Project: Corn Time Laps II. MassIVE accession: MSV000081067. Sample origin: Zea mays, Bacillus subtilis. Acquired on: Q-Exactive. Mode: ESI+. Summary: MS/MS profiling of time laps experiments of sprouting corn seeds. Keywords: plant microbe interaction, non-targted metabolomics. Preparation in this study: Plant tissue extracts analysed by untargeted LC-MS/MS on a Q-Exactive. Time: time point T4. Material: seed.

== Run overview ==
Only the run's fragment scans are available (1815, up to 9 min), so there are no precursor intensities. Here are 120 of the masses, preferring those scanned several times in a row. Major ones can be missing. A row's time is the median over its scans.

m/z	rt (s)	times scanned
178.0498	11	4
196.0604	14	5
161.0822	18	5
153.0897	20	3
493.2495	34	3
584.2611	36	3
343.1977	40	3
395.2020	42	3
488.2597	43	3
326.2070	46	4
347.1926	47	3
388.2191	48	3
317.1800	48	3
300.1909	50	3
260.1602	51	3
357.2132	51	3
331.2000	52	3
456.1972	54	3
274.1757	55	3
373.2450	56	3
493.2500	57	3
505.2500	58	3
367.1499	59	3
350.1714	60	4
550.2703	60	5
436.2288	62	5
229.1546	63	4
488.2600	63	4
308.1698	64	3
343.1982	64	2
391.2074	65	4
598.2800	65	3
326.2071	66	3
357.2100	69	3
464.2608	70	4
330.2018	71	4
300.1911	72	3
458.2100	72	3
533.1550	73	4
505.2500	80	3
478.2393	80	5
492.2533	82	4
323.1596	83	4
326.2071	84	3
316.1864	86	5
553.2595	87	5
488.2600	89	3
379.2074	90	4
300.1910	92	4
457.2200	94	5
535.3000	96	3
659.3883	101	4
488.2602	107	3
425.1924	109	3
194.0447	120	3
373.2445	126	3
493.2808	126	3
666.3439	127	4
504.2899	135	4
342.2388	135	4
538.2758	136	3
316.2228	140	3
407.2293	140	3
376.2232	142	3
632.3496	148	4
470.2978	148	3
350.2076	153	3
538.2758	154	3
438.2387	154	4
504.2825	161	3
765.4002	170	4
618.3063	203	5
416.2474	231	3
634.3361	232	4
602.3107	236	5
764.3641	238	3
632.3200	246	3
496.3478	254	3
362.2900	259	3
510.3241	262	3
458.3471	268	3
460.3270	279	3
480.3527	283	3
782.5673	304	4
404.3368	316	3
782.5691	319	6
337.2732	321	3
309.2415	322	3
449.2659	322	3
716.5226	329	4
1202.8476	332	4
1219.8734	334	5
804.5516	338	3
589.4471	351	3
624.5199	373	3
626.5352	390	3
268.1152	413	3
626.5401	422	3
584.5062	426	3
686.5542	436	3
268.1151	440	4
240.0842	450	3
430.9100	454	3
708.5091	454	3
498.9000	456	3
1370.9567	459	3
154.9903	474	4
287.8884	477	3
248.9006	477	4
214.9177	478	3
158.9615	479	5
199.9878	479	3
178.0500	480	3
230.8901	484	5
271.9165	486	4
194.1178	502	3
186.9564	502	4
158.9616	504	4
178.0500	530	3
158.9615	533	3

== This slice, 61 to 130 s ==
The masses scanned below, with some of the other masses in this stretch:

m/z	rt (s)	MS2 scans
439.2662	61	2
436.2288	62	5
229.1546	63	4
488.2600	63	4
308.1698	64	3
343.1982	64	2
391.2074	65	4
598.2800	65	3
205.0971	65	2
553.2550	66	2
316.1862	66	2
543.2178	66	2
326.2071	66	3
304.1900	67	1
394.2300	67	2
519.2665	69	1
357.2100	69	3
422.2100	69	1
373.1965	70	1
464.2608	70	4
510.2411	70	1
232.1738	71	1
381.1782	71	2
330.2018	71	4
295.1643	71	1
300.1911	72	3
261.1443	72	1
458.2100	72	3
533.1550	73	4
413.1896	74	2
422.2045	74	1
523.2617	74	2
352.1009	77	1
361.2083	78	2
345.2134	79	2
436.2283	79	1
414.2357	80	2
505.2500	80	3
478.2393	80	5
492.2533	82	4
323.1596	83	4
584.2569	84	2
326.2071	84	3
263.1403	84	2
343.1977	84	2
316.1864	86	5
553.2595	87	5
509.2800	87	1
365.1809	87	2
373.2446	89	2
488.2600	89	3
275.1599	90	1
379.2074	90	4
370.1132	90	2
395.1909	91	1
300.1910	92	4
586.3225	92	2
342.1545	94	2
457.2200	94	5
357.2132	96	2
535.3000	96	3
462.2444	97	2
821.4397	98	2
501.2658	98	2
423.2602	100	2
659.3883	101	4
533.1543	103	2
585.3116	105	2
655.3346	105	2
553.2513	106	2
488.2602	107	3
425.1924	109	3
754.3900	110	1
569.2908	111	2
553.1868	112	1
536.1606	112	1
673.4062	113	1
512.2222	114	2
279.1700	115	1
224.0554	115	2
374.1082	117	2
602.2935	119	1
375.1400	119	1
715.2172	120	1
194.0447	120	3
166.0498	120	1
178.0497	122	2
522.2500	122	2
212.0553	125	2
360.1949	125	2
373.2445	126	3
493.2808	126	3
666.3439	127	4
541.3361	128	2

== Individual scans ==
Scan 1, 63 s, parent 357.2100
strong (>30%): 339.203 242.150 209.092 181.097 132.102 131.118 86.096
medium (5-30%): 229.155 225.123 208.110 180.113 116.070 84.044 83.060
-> Tentative composition C16H29N4O5+. Estimated probability 0.79.
Peak assignments:
  83.060: C4H7N2+
  84.044: C4H6NO+
  86.096: C5H12N+
  116.070: C5H10NO2+
  131.118: C6H15N2O+
  132.102: C6H14NO2+
  180.113: C9H14N3O+
  181.097: C9H13N2O2+
  208.110: C12H16O3+•
  209.092: C10H13N2O3+
  225.123: C11H17N2O3+
  229.155: C11H21N2O3+
  242.150: C11H20N3O3+
  339.203: C16H27N4O4+ loss of H2O

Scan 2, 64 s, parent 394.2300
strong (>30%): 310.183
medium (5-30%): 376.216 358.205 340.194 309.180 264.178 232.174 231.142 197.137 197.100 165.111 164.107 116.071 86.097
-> Small ions: 164.107 C10H14NO+, 116.071 C5H10NO2+, 86.097 C5H12N+. No confident formula. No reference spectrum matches.

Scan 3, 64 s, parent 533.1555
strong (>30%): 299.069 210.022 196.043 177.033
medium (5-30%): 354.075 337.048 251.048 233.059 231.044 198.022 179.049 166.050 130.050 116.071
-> C20H29N4O11S+; most likely C20H28N4O11S as [M+H]+. No structure assigned. Estimated probability 0.81. Class: Carboxylic acids and derivatives.
Peak assignments:
  116.071: C5H10NO2+
  130.050: C5H8NO3+
  166.050: C8H8NO3+
  196.043: C9H10NO2S+
  198.022: C8H8NO3S+
  210.022: C9H8NO3S+
  299.069: C12H15N2O5S+
  337.048: C14H13N2O6S+
  354.075: C14H16N3O6S+

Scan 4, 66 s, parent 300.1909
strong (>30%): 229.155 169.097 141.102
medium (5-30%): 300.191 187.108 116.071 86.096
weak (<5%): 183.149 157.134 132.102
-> Tentatively Ala-Pro-Ile, CCC(C)C(NC(=O)C1CCCN1C(=O)C(C)N)C(=O)O or a related isomer (C14H25N3O4, [M+H]+). Estimated probability 0.52.
Peak assignments:
  86.096: C5H12N+
  116.071: C5H10NO2+
  141.102: C7H13N2O+
  157.134: C8H17N2O+
  169.097: C8H13N2O2+
  183.149: C10H19N2O+
  187.108: C8H15N2O3+
  229.155: C11H21N2O3+ loss of C3H5NO
  300.191: C14H26N3O4+ precursor
Candidates for C14H25N3O4 [M+H]+, with the chance of each:
  Ala-Pro-Ile, CCC(C)C(NC(=O)C1CCCN1C(=O)C(C)N)C(=O)O (29%)
  Ala-Ile-Pro, CCC(C)C(NC(=O)C(C)N)C(=O)N1CCCC1C(=O)O (9%)
  Ala-Pro-Leu, CC(C)CC(NC(=O)C1CCCN1C(=O)C(C)N)C(=O)O (6%)
  Ala-Leu-Pro, CC(C)CC(NC(=O)C(C)N)C(=O)N1CCCC1C(=O)O (4%)
  something else (52%)

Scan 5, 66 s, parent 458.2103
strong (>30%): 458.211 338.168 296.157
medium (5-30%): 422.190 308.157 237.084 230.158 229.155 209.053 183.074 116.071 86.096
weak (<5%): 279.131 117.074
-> Tentative composition C18H33N3NaO9+. Estimated probability 0.63.
Peak assignments:
  86.096: C5H12N+
  116.071: C5H10NO2+
  183.074: C6H12N2NaO3+
  209.053: C7H10N2NaO4+
  229.155: C11H21N2O3+
  237.084: C9H14N2NaO4+
  279.131: C12H20N2NaO4+
  296.157: C12H23N3NaO4+
  308.157: C13H23N3NaO4+
  338.168: C14H25N3NaO5+
  458.211: C18H33N3NaO9+ precursor

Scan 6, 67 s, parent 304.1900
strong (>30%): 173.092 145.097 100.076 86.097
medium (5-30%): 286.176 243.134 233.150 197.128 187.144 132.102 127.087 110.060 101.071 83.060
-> Small ions: 132.102 C6H14NO2+, 127.087 C6H11N2O+, 110.060 C6H8NO+, 101.071 C4H9N2O+, 100.076 C5H10NO+, 86.097 C5H12N+, 83.060 C4H7N2+. No confident formula. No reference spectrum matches.

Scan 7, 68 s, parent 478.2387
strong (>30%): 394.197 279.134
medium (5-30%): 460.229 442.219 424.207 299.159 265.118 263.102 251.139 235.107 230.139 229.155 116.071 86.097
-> Tentative composition C20H36N3O10+. Estimated probability 0.64.
Peak assignments:
  86.097: C5H12N+
  116.071: C5H10NO2+
  229.155: C11H21N2O3+
  230.139: C11H20NO4+
  235.107: C12H15N2O3+
  251.139: C13H19N2O3+
  299.159: C14H23N2O5+
  394.197: C19H28N3O6+
  424.207: C20H30N3O7+ loss of 3 H2O
  442.219: C20H32N3O8+ loss of 2 H2O
  460.229: C20H34N3O9+ loss of H2O
Candidates for C20H35N3O10 [M+H]+, with the chance of each:
  CC(C)CC(NC(=O)C1CCCN1C(=O)C(CO)NCC(=O)C(O)C(O)C(O)CO)C(=O)O (in silico) (6%)
  CCC(C)C(NC(=O)C1CCCN1C(=O)C(CO)NCC(=O)C(O)C(O)C(O)CO)C(=O)O (in silico) (4%)
  something else (90%)

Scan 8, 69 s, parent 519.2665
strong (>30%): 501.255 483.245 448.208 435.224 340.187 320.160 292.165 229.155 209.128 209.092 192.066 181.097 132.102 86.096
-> C22H39N4O10+; most likely C22H38N4O10 as [M+H]+. No structure assigned. Estimated probability 0.75.
Peak assignments:
  86.096: C5H12N+
  132.102: C6H14NO2+
  181.097: C9H13N2O2+
  192.066: C10H10NO3+
  209.092: C10H13N2O3+
  209.128: C11H17N2O2+
  229.155: C11H21N2O3+
  292.165: C15H22N3O3+
  340.187: C16H26N3O5+
  448.208: C22H30N3O7+
  483.245: C22H35N4O8+ loss of 2 H2O
  501.255: C22H37N4O9+ loss of H2O

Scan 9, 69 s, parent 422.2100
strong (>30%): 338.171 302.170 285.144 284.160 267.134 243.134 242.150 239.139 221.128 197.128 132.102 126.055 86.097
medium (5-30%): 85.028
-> Small ions: 132.102 C6H14NO2+, 126.055 C6H8NO2+, 86.097 C5H12N+, 85.028 C4H5O2+. No confident formula. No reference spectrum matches.

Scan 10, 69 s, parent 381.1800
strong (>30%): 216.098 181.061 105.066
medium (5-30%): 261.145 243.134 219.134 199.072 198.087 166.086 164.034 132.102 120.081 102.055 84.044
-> Small ions: 132.102 C6H14NO2+, 120.081 C8H10N+, 105.066 C3H9N2O2+, 102.055 C4H8NO2+, 84.044 C4H6NO+. Ranked ion formulas (unconfirmed): C14H29N4O6S+ 0.37. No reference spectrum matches.

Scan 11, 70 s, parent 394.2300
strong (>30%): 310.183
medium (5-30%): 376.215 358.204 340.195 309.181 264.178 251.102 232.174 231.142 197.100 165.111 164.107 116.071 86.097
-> Small ions: 164.107 C10H14NO+, 116.071 C5H10NO2+, 86.097 C5H12N+. No confident formula. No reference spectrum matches.

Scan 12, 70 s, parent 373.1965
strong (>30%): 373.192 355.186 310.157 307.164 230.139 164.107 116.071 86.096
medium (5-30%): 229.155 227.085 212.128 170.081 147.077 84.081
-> Precursor loses H2O to 355.186. Ranked ion formulas (unconfirmed): C17H29N2O7+ 0.90. The first would be C17H28N2O7 as [M+H]+. If C17H29N2O7+: assigned ions: 355.186 C17H27N2O6+, 307.164 C16H23N2O4+, 230.139 C11H20NO4+, 229.155 C11H21N2O3+, 212.128 C11H18NO3+, 170.081 C8H12NO3+, 164.107 C10H14NO+, 147.077 C5H11N2O3+, 116.071 C5H10NO2+, 86.096 C5H12N+, 84.081 C5H10N+. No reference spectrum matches.

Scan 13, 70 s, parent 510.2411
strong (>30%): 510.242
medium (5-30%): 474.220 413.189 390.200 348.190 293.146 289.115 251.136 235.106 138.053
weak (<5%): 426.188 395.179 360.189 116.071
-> C22H37N3NaO9+; most likely C22H37N3O9 as [M+Na]+. No structure assigned. Estimated probability 0.89.
Peak assignments:
  116.071: C5H10NO2+
  138.053: C5H9NNaO2+
  235.106: C10H16N2NaO3+
  251.136: C11H20N2NaO3+
  289.115: C13H18N2NaO4+
  293.146: C13H22N2NaO4+
  348.190: C16H27N3NaO4+
  360.189: C17H27N3NaO4+
  390.200: C18H29N3NaO5+
  395.179: C17H28N2NaO7+
  413.189: C17H30N2NaO8+ loss of C5H7NO
  510.242: C22H37N3NaO9+ precursor
Candidates for C22H37N3O9 [M+Na]+, with the chance of each:
  CC(C)CC(NCC(=O)C(O)C(O)C(O)CO)C(=O)N1CCCC1C(=O)N1CCCC1C(=O)O (in silico) (12%)
  CCC(C)C(NCC(=O)C(O)C(O)C(O)CO)C(=O)N1CCCC1C(=O)N1CCCC1C(=O)O (in silico) (6%)
  something else (82%)

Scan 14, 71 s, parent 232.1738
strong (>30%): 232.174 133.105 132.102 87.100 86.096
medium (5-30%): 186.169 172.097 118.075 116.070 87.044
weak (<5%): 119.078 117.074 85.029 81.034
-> Likely H-Ile-Val-OH, CCC(C)C(N)C(=O)NC(C(=O)O)C(C)C or a close isomer (C11H22N2O3, [M+H]+). What was isolated is the M+1 isotope of that ion. Estimated probability 0.75.

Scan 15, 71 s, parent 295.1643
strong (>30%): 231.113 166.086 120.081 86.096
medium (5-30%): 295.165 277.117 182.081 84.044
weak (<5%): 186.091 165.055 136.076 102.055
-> Tentatively H-Leu-Tyr-OH, CC(C)CC(N)C(=O)NC(Cc1ccc(O)cc1)C(=O)O or a related isomer (C15H22N2O4, [M+H]+). Estimated probability 0.55.
Peak assignments:
  84.044: C4H6NO+
  86.096: C5H12N+
  102.055: C4H8NO2+
  120.081: C8H10N+
  166.086: C9H12NO2+
  182.081: C9H12NO3+
  186.091: C12H12NO+
  231.113: C13H15N2O2+
  295.165: C15H23N2O4+ precursor

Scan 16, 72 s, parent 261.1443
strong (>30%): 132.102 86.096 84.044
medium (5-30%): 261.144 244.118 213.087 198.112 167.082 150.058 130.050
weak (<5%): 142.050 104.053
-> Level 2: gamma-Glutamylleucine | C11H20N2O5 | [M+H]+ | CC(C)CC(NC(=O)CCC(N)C(=O)O)C(=O)O Stereochemistry is not determined.
Peak assignments:
  84.044: C4H6NO+
  86.096: C5H12N+
  130.050: C5H8NO3+
  132.102: C6H14NO2+
  142.050: C6H8NO3+
  198.112: C10H16NO3+ loss of CH5NO2
  244.118: C11H18NO5+ loss of NH3
  261.144: C11H21N2O5+ precursor

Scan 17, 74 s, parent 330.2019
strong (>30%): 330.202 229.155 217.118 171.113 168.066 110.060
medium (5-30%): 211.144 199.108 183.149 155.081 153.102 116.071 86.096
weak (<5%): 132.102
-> C15H28N3O5+; most likely C15H27N3O5 as [M+H]+. No structure assigned. Estimated probability 0.99.
Peak assignments:
  86.096: C5H12N+
  110.060: C6H8NO+
  116.071: C5H10NO2+
  132.102: C6H14NO2+
  153.102: C8H13N2O+
  155.081: C7H11N2O2+
  168.066: C8H10NO3+
  171.113: C8H15N2O2+
  183.149: C10H19N2O+
  199.108: C9H15N2O3+
  211.144: C11H19N2O2+
  217.118: C9H17N2O4+
  229.155: C11H21N2O3+
  330.202: C15H28N3O5+ precursor
Candidates for C15H27N3O5 [M+H]+, with the chance of each:
  Thr-Pro-Ile, CCC(C)C(NC(=O)C1CCCN1C(=O)C(N)C(C)O)C(=O)O (20%)
  Thr-Pro-Leu, CC(C)CC(NC(=O)C1CCCN1C(=O)C(N)C(C)O)C(=O)O (4%)
  something else (76%)

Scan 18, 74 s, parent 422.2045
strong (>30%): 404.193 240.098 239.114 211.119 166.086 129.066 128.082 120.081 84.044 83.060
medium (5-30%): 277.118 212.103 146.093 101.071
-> Likely Gln-Gln-Phe, NC(=O)CCC(N)C(=O)NC(CCC(N)=O)C(=O)NC(Cc1ccccc1)C(=O)O or a close isomer (C19H27N5O6, [M+H]+). Estimated probability 0.72.
Peak assignments:
  83.060: C4H7N2+
  84.044: C4H6NO+
  101.071: C4H9N2O+
  120.081: C8H10N+
  128.082: C5H10N3O+
  129.066: C5H9N2O2+
  146.093: C5H12N3O2+
  166.086: C9H12NO2+
  211.119: C9H15N4O2+
  212.103: C9H14N3O3+
  239.114: C10H15N4O3+
  240.098: C10H14N3O4+
  277.118: C14H17N2O4+
  404.193: C19H26N5O5+ loss of H2O

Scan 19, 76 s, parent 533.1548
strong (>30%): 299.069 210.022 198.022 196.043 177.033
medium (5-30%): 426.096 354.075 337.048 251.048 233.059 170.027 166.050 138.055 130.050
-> C20H29N4O11S+; most likely C20H28N4O11S as [M+H]+. No structure assigned. Estimated probability 0.81.
Peak assignments:
  130.050: C5H8NO3+
  138.055: C7H8NO2+
  166.050: C8H8NO3+
  170.027: C7H8NO2S+
  196.043: C9H10NO2S+
  198.022: C8H8NO3S+
  210.022: C9H8NO3S+
  299.069: C12H15N2O5S+
  337.048: C14H13N2O6S+
  354.075: C14H16N3O6S+
  426.096: C17H20N3O8S+

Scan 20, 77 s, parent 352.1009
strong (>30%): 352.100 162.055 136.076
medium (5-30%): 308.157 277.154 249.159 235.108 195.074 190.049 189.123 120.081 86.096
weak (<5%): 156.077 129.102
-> Precursor loses C6H10O5 to 190.049. Small ions: 136.076 C8H10NO+, 129.102 C6H13N2O+, 120.081 C8H10N+, 86.096 C5H12N+. No confident formula. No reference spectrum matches.

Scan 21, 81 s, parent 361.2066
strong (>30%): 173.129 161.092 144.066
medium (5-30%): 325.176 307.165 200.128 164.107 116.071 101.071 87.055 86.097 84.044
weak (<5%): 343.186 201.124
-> C15H29N4O6+; most likely C15H28N4O6 as [M+H]+. No structure assigned. This scan alone may not settle the call. Estimated probability 0.81.
Peak assignments:
  84.044: C4H6NO+
  86.097: C5H12N+
  87.055: C3H7N2O+
  101.071: C4H9N2O+
  116.071: C5H10NO2+
  144.066: C6H10NO3+
  161.092: C6H13N2O3+
  164.107: C10H14NO+
  173.129: C8H17N2O2+
  200.128: C10H18NO3+
  201.124: C9H17N2O3+

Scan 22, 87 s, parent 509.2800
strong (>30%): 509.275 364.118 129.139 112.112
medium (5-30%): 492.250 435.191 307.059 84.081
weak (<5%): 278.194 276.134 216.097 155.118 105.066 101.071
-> Small ions: 155.118 C8H15N2O+, 129.139 C7H17N2+, 112.112 C7H14N+, 105.066 C3H9N2O2+, 101.071 C4H9N2O+, 84.081 C5H10N+. No confident formula. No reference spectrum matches.

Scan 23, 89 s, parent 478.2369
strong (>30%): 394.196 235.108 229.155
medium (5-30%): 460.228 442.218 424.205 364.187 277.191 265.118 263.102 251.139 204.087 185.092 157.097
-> Tentative composition C20H36N3O10+. Estimated probability 0.64.
Peak assignments:
  157.097: C7H13N2O2+
  185.092: C8H13N2O3+
  204.087: C8H14NO5+
  229.155: C11H21N2O3+
  235.108: C12H15N2O3+
  251.139: C13H19N2O3+
  277.191: C16H25N2O2+
  364.187: C18H26N3O5+
  394.196: C19H28N3O6+
  442.218: C20H32N3O8+ loss of 2 H2O
  460.228: C20H34N3O9+ loss of H2O
Candidates for C20H35N3O10 [M+H]+, with the chance of each:
  CC(C)CC(NC(=O)C1CCCN1C(=O)C(CO)NCC(=O)C(O)C(O)C(O)CO)C(=O)O (in silico) (6%)
  CCC(C)C(NC(=O)C1CCCN1C(=O)C(CO)NCC(=O)C(O)C(O)C(O)CO)C(=O)O (in silico) (4%)
  something else (90%)

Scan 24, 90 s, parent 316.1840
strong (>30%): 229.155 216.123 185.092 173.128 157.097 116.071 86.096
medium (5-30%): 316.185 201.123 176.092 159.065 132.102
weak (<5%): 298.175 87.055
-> Small ions: 173.128 C8H17N2O2+, 116.071 C5H10NO2+, 86.096 C5H12N+. No confident formula. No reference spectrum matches.

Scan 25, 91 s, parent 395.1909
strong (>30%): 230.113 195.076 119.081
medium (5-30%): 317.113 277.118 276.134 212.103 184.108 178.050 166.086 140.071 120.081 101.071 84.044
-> Likely Thr-Gln-Phe, CC(O)C(N)C(=O)NC(CCC(N)=O)C(=O)NC(Cc1ccccc1)C(=O)O or a close isomer (C18H26N4O6, [M+H]+). Estimated probability 0.72.
Peak assignments:
  84.044: C4H6NO+
  101.071: C4H9N2O+
  119.081: C4H11N2O2+
  120.081: C8H10N+
  140.071: C7H10NO2+
  166.086: C9H12NO2+
  178.050: C9H8NO3+
  184.108: C8H14N3O2+
  195.076: C9H11N2O3+
  212.103: C9H14N3O3+
  230.113: C9H16N3O4+
  276.134: C14H18N3O3+
  277.118: C14H17N2O4+
  317.113: C16H17N2O5+

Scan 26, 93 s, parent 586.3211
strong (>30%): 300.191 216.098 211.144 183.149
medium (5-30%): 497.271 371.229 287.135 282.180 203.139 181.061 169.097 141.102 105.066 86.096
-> C25H44N7O9+; most likely C25H43N7O9 as [M+H]+. No structure assigned. Estimated probability 0.77.
Peak assignments:
  86.096: C5H12N+
  105.066: C3H9N2O2+
  141.102: C7H13N2O+
  169.097: C8H13N2O2+
  181.061: C8H9N2O3+
  183.149: C10H19N2O+
  203.139: C9H19N2O3+
  211.144: C11H19N2O2+
  216.098: C8H14N3O4+
  282.180: C14H24N3O3+
  300.191: C14H26N3O4+
  497.271: C22H37N6O7+ loss of C3H7NO2

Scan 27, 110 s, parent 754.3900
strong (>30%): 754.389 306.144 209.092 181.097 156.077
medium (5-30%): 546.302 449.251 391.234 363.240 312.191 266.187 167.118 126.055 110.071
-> C36H52N9O9+; most likely C36H51N9O9 as [M+H]+. No structure assigned. Estimated probability 0.76.
Peak assignments:
  110.071: C5H8N3+
  126.055: C6H8NO2+
  156.077: C6H10N3O2+
  167.118: C9H15N2O+
  181.097: C9H13N2O2+
  209.092: C10H13N2O3+
  266.187: C14H24N3O2+
  754.389: C36H52N9O9+ precursor
Candidates for C36H51N9O9 [M+H]+, with the chance of each:
  CC(C)C(NC(=O)C1CCCN1C(=O)C1CCCN1C(=O)C1CCCN1C(=O)C1CCCN1C(=O)C1CCC(=O)N1)C(=O)NC(Cc1cnc[nH]1)C(=O)O (in silico) (22%)
  something else (78%)

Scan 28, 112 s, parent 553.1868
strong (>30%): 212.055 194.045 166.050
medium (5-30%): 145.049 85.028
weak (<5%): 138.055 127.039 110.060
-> Tentatively DIBOA dihexose, COc1ccc2c(c1)OC(OC1OC(CO)C(O)C(OC3OC(CO)C(O)C(O)C3O)C1O)C(=O)N2O or a related isomer (C21H29NO15, [M+NH4]+). Estimated probability 0.53.
Peak assignments:
  85.028: C4H5O2+
  145.049: C6H9O4+
  166.050: C8H8NO3+
  194.045: C9H8NO4+
  212.055: C9H10NO5+
Candidates for C21H29NO15 [M+NH4]+, with the chance of each:
  DIBOA dihexose, COc1ccc2c(c1)OC(OC1OC(CO)C(O)C(OC3OC(CO)C(O)C(O)C3O)C1O)C(=O)N2O (26%)
  COc1ccc2c(c1)OC(OC1OC(CO)C(O)C(O)C1O)C(=O)N2OC1OC(CO)C(O)C(O)C1O (13%)
  COc1ccc2c(c1)OC(OC1OC(COC3OC(CO)C(O)C(O)C3O)C(O)C(O)C1O)C(=O)N2O (in silico) (5%)
  COc1ccc2c(c1)OC(OC1OC(CO)C(OC3OC(CO)C(O)C(O)C3O)C(O)C1O)C(=O)N2O (in silico) (3%)
  DIMBOA + O-Hex-Hex, COc1ccc2c(c1)OC(OC1OC(CO)C(O)C(O)C1OC1OC(CO)C(O)C(O)C1O)C(=O)N2O (in silico) (3%)
  something else (50%)

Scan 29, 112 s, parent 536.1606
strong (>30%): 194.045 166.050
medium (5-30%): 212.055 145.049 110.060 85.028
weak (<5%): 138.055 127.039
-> Comes out with scan 28, and the two masses fit one molecule, C21H29NO15, as [M+NH4]+ there and [M+H]+ here. The ion is then C21H30NO15+.
Peak assignments:
  85.028: C4H5O2+
  110.060: C6H8NO+
  145.049: C6H9O4+
  166.050: C8H8NO3+
  194.045: C9H8NO4+
  212.055: C9H10NO5+

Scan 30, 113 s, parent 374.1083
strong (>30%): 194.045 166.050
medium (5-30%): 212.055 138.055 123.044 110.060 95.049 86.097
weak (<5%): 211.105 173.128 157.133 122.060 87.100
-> Level 3: C15H19NO10 | [M+H]+ | DIMBOA + O-Hex or isomer | COc1ccc2c(c1)OC(OC1OC(CO)C(O)C(O)C1O)C(=O)N2O.
Peak assignments:
  95.049: C6H7O+
  110.060: C6H8NO+
  122.060: C7H8NO+
  138.055: C7H8NO2+
  166.050: C8H8NO3+
  194.045: C9H8NO4+
  212.055: C9H10NO5+

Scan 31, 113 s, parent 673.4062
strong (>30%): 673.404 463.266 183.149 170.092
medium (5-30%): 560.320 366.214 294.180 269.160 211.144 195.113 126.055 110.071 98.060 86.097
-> Small ions: 170.092 C7H12N3O2+, 126.055 C6H8NO2+, 110.071 C5H8N3+, 98.060 C5H8NO+, 86.097 C5H12N+. Ranked ion formulas (unconfirmed): C38H53N6O5+ 0.08. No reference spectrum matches.

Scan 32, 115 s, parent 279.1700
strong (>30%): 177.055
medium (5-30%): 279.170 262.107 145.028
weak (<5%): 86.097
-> [M+H]+ of C15H22N2O3; best candidate, uncertain: Feruloylcadaverine, COc1cc(C=CC(=O)NCCCCCN)ccc1O. Estimated probability 0.62.
Peak assignments:
  145.028: C9H5O2+
  177.055: C10H9O3+
  279.170: C15H23N2O3+ precursor
Candidates for C15H22N2O3 [M+H]+, with the chance of each:
  Feruloylcadaverine, COc1cc(C=CC(=O)NCCCCCN)ccc1O (62%)
  something else (38%)

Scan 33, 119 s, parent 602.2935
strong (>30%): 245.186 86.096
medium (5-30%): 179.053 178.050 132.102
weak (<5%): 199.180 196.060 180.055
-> Small ions: 132.102 C6H14NO2+, 86.096 C5H12N+. No confident formula. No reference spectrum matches.

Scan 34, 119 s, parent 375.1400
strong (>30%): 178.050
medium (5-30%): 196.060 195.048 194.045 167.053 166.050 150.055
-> Tentatively HMBOA + O-Hex, COc1ccc2c(c1)OC(OC1OC(CO)C(O)C(O)C1O)C(=O)N2 or a related isomer (C15H19NO9, [M+NH4]+). Estimated probability 0.69.
Peak assignments:
  150.055: C8H8NO2+
  166.050: C8H8NO3+
  178.050: C9H8NO3+
  194.045: C9H8NO4+
  196.060: C9H10NO4+

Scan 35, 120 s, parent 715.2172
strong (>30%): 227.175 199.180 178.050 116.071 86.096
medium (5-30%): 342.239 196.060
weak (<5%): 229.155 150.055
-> Elutes with scan 34, and together they fit one molecule, C15H19NO9, as [M+NH4]+ there and [2M+H]+ here. The ion is then C30H39N2O18+.
Peak assignments:
  86.096: C5H12N+
  116.071: C5H10NO2+
  178.050: C9H8NO3+
  196.060: C9H10NO4+
  199.180: C11H23N2O+
  227.175: C12H23N2O2+
  229.155: C11H21N2O3+

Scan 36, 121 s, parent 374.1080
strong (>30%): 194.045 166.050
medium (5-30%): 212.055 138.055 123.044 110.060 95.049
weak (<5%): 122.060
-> Level 3: C15H19NO10 | [M+H]+ | DIMBOA + O-Hex or isomer | COc1ccc2c(c1)OC(OC1OC(CO)C(O)C(O)C1O)C(=O)N2O.
Peak assignments:
  95.049: C6H7O+
  110.060: C6H8NO+
  122.060: C7H8NO+
  138.055: C7H8NO2+
  166.050: C8H8NO3+
  194.045: C9H8NO4+
  212.055: C9H10NO5+

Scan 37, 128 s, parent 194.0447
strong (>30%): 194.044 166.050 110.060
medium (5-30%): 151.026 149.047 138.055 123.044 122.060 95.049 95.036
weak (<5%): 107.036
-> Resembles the [M+H]+ spectrum of Coixol (COc1ccc2[nH]c(=O)oc2c1, m/z 166.0499); the precursor differs by +CO. Ion C9H8NO4+, neutral C9H7NO4. The formula is firmer than the structure.
Peak assignments:
  95.049: C6H7O+ loss of C3HNO3
  110.060: C6H8NO+ loss of C3O3
  122.060: C7H8NO+ loss of C2O3
  123.044: C7H7O2+ loss of C2HNO2
  138.055: C7H8NO2+ loss of C2O2
  166.050: C8H8NO3+ loss of CO
  194.044: C9H8NO4+ precursor

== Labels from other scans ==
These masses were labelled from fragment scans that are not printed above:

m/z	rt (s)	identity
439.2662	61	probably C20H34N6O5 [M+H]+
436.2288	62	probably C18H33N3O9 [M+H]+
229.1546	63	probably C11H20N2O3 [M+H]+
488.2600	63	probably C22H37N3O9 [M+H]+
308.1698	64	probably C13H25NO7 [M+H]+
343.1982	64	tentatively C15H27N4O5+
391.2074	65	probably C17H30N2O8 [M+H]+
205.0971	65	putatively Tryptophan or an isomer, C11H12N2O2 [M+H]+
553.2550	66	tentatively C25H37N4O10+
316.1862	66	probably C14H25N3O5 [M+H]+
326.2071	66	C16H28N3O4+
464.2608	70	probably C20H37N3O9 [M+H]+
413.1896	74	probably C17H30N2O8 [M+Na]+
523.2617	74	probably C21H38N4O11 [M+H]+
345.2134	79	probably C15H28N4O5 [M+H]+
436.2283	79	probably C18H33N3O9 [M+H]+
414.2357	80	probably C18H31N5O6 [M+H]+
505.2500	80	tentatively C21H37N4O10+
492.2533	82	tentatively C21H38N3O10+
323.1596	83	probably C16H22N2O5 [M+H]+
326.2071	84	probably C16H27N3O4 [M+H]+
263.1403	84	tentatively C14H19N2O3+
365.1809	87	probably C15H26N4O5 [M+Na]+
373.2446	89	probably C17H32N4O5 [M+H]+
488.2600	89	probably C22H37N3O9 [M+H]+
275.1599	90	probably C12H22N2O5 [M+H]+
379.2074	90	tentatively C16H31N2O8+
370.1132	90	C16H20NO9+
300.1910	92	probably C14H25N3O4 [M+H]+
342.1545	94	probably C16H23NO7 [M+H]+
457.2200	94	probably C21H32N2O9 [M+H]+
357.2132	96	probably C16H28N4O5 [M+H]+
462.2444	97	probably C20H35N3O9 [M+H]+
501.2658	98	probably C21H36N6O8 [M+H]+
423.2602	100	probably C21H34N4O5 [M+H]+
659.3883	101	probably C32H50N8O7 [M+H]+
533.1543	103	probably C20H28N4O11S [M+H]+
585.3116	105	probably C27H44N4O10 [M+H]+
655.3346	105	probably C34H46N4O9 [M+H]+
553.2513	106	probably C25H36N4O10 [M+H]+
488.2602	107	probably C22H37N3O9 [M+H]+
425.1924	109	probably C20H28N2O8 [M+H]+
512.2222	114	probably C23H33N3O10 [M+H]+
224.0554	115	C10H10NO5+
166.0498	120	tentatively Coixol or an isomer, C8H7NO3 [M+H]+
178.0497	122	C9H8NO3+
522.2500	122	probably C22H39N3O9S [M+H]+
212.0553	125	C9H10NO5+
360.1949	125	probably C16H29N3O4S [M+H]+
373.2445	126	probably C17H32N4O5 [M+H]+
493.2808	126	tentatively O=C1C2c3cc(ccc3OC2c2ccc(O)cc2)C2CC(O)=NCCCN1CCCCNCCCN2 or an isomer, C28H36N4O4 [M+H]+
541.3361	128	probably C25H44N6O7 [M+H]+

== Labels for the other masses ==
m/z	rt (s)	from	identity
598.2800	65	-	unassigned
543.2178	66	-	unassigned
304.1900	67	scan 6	unassigned
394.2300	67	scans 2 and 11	unassigned
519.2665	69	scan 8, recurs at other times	probably C22H38N4O10 [M+H]+ (perhaps background, or a peak's tail)
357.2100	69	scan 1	tentatively C16H29N4O5+
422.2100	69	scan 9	unassigned
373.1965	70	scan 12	unassigned
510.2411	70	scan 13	probably C22H37N3O9 [M+Na]+
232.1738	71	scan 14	perhaps an isotope peak of C11H23N2O3+
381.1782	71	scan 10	unassigned
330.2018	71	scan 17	probably C15H27N3O5 [M+H]+
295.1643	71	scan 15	tentatively H-Leu-Tyr-OH or an isomer, C15H22N2O4 [M+H]+
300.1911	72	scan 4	tentatively Ala-Pro-Ile or an isomer, C14H25N3O4 [M+H]+
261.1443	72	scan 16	putatively gamma-Glutamylleucine or an isomer, C11H20N2O5 [M+H]+
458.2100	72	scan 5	tentatively C18H33N3NaO9+
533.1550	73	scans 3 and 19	probably C20H28N4O11S [M+H]+
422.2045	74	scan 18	likely Gln-Gln-Phe or an isomer, C19H27N5O6 [M+H]+
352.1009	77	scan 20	unassigned
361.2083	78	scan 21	probably C15H28N4O6 [M+H]+
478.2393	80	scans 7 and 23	tentatively C20H36N3O10+
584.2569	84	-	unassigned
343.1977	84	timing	probably [M+H]+ of the molecule that gives 365.1809 (C15H26N4O5)
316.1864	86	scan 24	unassigned
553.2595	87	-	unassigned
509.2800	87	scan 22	unassigned
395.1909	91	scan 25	likely Thr-Gln-Phe or an isomer, C18H26N4O6 [M+H]+
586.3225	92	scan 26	probably C25H43N7O9 [M+H]+
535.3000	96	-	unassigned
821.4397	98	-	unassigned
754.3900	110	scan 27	probably C36H51N9O9 [M+H]+
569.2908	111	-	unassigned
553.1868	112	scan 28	tentatively DIBOA dihexose or an isomer, C21H29NO15 [M+NH4]+
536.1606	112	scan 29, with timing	probably [M+H]+ of the molecule that gives 553.1868 (tentatively DIBOA dihexose or an isomer)
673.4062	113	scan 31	unassigned
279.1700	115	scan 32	tentatively Feruloylcadaverine, C15H22N2O3 [M+H]+
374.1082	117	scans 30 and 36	tentatively DIMBOA + O-Hex or an isomer, C15H19NO10 [M+H]+
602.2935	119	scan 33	unassigned
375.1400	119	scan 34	tentatively HMBOA + O-Hex or an isomer, C15H19NO9 [M+NH4]+
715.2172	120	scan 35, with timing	probably [2M+H]+ of the molecule that gives 375.1400 (tentatively HMBOA + O-Hex or an isomer)
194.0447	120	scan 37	probably C9H7NO4 [M+H]+
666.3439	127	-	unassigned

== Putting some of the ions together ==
- At 87 s, 2 masses probably come from one molecule, C15H26N4O5: 365.1809 [M+Na]+ and 343.1977 [M+H]+.
- At 112 s, 2 masses probably come from one molecule, tentatively DIBOA dihexose or an isomer (C21H29NO15): 553.1868 [M+NH4]+ and 536.1606 [M+H]+.
- At 119 s, 2 masses probably come from one molecule, tentatively HMBOA + O-Hex or an isomer (C15H19NO9): 375.1400 [M+NH4]+ and 715.2172 [2M+H]+.